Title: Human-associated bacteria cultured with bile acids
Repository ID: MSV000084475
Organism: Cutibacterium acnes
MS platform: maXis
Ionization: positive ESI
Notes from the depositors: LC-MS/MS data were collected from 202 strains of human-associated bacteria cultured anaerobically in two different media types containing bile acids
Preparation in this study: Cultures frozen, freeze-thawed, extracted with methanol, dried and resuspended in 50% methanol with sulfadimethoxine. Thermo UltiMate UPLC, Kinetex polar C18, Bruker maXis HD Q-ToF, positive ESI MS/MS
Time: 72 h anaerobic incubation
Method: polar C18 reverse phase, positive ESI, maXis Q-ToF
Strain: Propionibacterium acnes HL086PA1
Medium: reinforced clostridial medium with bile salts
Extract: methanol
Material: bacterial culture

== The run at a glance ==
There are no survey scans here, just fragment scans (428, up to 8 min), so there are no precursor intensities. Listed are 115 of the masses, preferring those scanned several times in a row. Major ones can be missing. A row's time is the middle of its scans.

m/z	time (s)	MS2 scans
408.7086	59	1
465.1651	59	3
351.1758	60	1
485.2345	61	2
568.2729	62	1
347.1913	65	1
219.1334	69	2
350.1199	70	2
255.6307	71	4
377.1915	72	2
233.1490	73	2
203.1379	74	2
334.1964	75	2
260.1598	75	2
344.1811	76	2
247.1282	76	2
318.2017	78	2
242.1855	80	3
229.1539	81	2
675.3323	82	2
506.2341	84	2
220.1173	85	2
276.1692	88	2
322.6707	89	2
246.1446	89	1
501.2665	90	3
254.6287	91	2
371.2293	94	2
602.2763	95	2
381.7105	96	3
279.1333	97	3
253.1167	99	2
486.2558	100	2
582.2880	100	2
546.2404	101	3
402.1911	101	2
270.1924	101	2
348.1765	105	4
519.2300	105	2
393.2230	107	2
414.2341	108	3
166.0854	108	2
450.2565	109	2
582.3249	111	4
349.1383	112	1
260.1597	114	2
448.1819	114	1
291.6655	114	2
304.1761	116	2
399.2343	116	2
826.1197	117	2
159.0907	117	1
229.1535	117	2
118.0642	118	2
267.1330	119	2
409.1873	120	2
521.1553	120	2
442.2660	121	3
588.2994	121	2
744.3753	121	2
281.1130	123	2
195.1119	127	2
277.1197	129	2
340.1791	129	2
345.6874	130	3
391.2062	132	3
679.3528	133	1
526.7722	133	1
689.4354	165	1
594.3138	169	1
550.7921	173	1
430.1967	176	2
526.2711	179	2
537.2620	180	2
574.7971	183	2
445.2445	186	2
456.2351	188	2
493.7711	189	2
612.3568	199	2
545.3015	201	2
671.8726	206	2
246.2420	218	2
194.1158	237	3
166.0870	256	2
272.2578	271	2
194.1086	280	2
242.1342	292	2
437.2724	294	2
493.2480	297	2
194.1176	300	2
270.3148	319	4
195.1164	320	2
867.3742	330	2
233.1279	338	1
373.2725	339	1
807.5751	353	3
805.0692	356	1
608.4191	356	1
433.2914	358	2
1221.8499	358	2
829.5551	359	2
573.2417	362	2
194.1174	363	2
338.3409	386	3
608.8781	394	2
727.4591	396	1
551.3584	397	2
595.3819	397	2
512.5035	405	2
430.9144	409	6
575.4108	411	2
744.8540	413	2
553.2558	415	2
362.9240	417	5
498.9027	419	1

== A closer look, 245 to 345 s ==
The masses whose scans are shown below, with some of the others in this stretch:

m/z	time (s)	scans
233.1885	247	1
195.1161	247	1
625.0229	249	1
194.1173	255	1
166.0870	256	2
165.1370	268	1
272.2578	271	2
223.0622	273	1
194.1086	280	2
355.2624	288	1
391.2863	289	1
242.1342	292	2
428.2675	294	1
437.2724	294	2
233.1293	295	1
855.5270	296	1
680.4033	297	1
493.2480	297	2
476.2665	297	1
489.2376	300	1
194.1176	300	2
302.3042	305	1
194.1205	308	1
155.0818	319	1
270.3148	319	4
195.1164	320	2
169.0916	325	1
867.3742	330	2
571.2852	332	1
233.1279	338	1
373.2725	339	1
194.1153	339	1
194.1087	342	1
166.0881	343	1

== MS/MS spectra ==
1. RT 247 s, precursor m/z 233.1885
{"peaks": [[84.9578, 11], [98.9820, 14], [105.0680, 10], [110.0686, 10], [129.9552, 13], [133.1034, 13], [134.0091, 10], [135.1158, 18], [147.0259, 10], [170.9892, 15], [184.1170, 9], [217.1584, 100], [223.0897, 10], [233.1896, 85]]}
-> C16H25O+; most likely C16H24O as [M+H]+. No structure assigned. This scan alone may not settle the call. (p = 0.74)

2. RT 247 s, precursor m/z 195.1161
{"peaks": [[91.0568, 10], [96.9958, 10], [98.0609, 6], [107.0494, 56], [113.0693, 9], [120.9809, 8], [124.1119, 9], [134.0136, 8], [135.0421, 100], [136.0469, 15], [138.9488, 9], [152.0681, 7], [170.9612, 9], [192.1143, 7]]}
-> No annotation.

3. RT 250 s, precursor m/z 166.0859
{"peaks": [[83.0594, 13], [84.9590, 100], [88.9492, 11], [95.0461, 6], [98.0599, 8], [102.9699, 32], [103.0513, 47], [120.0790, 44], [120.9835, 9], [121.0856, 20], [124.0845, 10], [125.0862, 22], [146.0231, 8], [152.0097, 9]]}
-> Ion formula probably C9H12NO2+. This scan alone may not settle the call. Much of the strong signal is not assigned to this ion.

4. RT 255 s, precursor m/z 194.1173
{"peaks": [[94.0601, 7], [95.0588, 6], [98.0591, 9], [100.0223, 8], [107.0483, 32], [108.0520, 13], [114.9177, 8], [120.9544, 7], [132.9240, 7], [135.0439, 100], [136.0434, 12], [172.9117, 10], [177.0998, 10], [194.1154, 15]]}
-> The ion is C11H16NO2+. This scan alone may not settle the call. (p = 0.97)

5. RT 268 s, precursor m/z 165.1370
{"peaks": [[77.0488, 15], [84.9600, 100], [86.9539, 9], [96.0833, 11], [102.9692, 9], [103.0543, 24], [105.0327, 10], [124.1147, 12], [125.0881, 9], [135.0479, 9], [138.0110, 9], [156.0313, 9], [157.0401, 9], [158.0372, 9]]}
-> Not annotated.

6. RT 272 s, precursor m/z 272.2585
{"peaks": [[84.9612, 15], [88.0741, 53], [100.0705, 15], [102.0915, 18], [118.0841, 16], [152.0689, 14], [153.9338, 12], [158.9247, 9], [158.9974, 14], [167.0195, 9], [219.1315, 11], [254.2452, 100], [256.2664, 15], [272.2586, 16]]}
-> Ion formula probably C16H34NO2+. Much of the strong signal is not assigned to this ion.

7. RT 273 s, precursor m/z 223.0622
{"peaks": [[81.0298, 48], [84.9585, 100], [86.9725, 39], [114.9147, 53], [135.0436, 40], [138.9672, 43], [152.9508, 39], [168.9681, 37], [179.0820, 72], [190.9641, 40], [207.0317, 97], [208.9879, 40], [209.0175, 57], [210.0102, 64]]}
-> Reads as siloxane background ion. This scan alone may not settle the call. (p = 0.93)

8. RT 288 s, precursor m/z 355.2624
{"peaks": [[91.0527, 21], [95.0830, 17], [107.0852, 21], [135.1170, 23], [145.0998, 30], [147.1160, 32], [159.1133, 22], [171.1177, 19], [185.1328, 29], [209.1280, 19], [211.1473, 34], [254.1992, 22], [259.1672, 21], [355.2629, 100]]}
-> The ion is C24H35O2+.

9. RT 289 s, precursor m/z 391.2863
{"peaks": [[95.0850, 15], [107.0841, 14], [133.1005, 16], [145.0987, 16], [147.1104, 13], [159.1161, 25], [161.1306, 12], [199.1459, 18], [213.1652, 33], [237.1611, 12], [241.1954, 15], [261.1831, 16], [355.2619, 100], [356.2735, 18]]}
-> Assigned ions: 355.2619 C24H35O2+, 159.1161 C12H15+, 133.1005 C10H13+, 95.0850 C7H11+. Ion formula probably C24H39O4+. (p = 0.84).
Possible structures for C24H38O4 [M+H]+ (probability):
3a,7k-chenodeoxy-cholic-acid, CC(CCC(=O)O)C1CCC2C3C(=O)CC4CC(O)CCC4(C)C3CCC12C (7%)
12alpha-hydroxy-3-oxo-5beta-cholan-24-oate, CC(CCC(=O)O)C1CCC2C3CCC4CC(=O)CCC4(C)C3CC(O)C12C (4%)
other (89%)

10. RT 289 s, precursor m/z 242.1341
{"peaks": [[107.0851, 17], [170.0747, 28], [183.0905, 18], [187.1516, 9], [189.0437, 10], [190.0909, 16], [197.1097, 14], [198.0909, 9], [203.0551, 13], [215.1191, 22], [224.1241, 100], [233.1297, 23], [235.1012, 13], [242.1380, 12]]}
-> Neutral losses: H2O to 224.1241.

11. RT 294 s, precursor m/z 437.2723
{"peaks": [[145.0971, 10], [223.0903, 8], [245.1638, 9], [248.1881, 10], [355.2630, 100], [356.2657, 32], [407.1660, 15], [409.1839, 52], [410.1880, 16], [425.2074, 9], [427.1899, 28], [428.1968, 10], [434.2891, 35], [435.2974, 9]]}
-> Ion formula probably C25H41O4S+. This scan alone may not settle the call. Much of the strong signal is not assigned to this ion.

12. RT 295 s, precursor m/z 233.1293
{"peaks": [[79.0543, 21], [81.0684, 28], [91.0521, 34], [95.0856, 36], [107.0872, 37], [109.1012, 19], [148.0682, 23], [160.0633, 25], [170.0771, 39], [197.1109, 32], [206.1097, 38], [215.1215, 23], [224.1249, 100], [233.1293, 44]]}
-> Low-mass fragments fit 109.1012 C8H13+, 95.0856 C7H11+, 79.0543 C6H7+.

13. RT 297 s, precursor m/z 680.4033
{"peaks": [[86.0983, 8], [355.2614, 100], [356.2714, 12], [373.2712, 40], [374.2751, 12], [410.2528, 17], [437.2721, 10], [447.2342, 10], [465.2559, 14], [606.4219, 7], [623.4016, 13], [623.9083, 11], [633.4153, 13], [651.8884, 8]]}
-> Ion formula probably C36H58NO11+. This scan alone may not settle the call. (p = 0.78)

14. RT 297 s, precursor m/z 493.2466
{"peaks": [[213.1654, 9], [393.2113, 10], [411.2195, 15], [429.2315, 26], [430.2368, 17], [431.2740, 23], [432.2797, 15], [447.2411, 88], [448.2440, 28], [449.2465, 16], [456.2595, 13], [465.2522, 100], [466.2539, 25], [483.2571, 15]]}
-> Ion formula probably C27H33N4O5+. This scan alone may not settle the call. (p = 0.79)

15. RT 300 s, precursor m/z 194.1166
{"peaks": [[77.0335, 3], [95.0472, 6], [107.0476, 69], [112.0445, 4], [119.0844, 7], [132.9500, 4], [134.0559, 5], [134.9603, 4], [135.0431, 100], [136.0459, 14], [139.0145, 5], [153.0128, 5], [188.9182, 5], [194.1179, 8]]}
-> The ion is C11H16NO2+. This scan alone may not settle the call. (p = 0.96)

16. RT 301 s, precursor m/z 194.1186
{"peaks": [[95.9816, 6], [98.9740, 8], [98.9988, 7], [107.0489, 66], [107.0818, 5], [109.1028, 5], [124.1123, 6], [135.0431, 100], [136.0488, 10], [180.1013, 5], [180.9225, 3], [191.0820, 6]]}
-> Ion formula probably C11H16NO2+. This scan alone may not settle the call. (p = 0.89).
Possible structures (probability):
(4-carboxyphenyl)methyl-trimethylazanium, C[N+](C)(C)Cc1ccc(C(=O)O)cc1 as [M]+ (11%)
2-phenyl-2-(trimethylazaniumyl)acetate, C[N+](C)(C)C(C(=O)[O-])c1ccccc1 as [M+H]+ (3%)
C[N+](C)(C)CC(=O)c1ccc(O)cc1 as [M]+ (in silico) (3%)
other (83%)

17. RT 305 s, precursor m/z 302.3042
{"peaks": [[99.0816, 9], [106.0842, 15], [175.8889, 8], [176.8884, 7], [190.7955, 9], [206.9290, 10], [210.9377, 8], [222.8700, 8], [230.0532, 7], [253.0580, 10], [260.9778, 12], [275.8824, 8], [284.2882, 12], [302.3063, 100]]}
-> The ion is C18H40NO2+. This scan alone may not settle the call.

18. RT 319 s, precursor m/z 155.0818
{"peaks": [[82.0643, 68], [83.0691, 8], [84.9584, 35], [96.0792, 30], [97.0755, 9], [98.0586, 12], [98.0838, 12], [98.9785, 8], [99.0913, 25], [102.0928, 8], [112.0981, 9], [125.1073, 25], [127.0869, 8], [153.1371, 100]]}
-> Fragment formulas: 99.0913 C5H11N2+, 97.0755 C5H9N2+, 82.0643 C5H8N+. Ion formula probably C7H11N2O2+. Much of the strong signal is not assigned to this ion.

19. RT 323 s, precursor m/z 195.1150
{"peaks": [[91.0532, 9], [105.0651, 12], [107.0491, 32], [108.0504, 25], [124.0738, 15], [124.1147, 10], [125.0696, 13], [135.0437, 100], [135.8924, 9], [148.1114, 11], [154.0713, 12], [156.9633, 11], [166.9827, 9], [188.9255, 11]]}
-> Low-mass fragments fit 105.0651 C3H9N2O2+.

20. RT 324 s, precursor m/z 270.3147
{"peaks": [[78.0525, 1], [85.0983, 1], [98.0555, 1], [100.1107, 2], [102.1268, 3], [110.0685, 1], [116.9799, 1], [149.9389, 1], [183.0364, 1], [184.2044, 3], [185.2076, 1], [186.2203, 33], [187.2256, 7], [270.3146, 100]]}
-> The ion is C18H40N+. This scan alone may not settle the call.

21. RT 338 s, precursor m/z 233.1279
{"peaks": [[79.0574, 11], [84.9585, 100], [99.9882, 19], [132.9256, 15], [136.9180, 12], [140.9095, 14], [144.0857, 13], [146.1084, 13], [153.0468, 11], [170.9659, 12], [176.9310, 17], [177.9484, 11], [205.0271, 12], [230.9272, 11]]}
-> Not annotated.

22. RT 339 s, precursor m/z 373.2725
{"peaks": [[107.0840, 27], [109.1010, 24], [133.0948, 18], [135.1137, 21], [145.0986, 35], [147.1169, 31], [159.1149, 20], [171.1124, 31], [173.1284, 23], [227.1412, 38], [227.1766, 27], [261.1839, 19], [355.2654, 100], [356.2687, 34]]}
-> Fragments: 147.1169 C11H15+, 109.1010 C8H13+. Ion formula probably C24H37O3+. Much of the strong signal is not assigned to this ion.

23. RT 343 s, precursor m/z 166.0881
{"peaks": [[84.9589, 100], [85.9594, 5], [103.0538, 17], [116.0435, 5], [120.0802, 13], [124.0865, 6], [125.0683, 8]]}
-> No confident match or formula.

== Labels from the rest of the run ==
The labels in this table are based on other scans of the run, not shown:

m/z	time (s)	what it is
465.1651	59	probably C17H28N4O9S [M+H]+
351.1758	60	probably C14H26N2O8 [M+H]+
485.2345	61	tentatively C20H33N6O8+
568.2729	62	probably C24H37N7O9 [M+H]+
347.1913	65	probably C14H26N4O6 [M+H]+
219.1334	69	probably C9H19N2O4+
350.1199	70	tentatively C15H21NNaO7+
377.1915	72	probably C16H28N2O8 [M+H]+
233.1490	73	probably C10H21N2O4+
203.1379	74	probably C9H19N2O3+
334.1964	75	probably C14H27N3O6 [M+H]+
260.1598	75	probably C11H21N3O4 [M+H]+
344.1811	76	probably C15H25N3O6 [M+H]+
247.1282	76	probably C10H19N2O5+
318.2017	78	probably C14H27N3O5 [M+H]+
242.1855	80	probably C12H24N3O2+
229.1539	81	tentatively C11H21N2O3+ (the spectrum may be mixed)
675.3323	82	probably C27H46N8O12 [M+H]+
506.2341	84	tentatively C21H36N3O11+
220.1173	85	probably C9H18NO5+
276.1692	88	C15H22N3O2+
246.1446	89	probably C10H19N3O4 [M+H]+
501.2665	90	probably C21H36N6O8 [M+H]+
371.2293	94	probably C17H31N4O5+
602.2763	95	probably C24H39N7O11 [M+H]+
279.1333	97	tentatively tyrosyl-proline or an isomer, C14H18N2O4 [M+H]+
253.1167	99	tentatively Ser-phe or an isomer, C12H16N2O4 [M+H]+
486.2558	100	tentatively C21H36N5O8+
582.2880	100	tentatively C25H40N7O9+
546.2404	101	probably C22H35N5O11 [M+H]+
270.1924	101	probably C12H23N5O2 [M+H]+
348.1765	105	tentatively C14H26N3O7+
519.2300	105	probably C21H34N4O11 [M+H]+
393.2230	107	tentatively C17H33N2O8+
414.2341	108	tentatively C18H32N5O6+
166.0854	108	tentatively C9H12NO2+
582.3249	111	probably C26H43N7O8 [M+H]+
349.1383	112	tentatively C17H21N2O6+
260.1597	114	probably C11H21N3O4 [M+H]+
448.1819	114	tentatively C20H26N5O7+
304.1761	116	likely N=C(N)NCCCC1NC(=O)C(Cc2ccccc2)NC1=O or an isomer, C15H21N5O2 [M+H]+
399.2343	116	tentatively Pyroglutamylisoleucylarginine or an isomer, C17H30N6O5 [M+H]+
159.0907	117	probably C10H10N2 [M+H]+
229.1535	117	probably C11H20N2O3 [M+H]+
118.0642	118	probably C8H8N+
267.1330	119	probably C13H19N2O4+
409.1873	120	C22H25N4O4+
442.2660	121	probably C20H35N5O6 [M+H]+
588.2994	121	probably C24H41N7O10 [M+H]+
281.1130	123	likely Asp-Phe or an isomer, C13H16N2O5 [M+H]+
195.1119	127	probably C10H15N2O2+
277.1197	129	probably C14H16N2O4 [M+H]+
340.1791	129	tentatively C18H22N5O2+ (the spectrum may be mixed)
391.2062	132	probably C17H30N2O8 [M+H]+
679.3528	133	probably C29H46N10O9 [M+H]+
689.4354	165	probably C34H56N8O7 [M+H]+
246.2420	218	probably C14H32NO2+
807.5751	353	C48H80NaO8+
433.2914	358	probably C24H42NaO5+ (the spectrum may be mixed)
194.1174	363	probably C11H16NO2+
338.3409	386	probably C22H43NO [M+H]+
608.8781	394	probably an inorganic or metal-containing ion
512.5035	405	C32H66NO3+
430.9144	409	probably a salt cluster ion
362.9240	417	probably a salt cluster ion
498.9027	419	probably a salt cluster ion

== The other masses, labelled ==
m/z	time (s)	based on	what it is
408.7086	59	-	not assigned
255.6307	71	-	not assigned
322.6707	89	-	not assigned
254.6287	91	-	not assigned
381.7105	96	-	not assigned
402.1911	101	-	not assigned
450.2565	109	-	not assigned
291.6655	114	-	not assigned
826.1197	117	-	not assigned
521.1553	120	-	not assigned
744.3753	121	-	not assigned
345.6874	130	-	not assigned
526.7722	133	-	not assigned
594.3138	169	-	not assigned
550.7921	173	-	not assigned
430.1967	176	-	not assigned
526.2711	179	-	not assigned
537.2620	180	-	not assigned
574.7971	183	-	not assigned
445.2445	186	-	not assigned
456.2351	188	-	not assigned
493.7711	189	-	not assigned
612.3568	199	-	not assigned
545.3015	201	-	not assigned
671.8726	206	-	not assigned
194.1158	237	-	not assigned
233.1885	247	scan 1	probably C16H24O [M+H]+
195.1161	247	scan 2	not assigned
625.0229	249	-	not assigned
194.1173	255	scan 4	probably C11H16NO2+
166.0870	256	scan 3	tentatively C9H12NO2+ (the spectrum may be mixed)
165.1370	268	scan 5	not assigned
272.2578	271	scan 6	tentatively C16H34NO2+ (the spectrum may be mixed)
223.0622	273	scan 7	probably a siloxane background ion
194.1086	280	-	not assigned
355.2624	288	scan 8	probably C24H35O2+
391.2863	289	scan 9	tentatively C24H39O4+
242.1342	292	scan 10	not assigned
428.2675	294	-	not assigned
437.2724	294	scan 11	tentatively C25H41O4S+ (the spectrum may be mixed)
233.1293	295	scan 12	not assigned
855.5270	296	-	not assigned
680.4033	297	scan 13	tentatively C36H58NO11+
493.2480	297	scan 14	tentatively C27H33N4O5+
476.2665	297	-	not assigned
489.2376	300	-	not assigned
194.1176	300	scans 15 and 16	probably C11H16NO2+
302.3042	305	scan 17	probably C18H40NO2+
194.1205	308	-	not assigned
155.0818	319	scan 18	tentatively C7H11N2O2+ (the spectrum may be mixed)
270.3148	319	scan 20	probably C18H40N+
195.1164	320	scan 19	not assigned
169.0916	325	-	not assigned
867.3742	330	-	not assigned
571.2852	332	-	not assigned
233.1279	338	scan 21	not assigned
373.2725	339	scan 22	tentatively C24H37O3+ (the spectrum may be mixed)
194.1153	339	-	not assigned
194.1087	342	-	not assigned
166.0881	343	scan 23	not assigned
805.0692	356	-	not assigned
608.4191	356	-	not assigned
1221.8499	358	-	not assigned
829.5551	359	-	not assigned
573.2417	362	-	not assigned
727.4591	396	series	likely an ethoxylated polymer, in a series with steps of C2H4O
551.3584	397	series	likely an ethoxylated polymer, in a series with steps of C2H4O
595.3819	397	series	likely an ethoxylated polymer, in a series with steps of C2H4O
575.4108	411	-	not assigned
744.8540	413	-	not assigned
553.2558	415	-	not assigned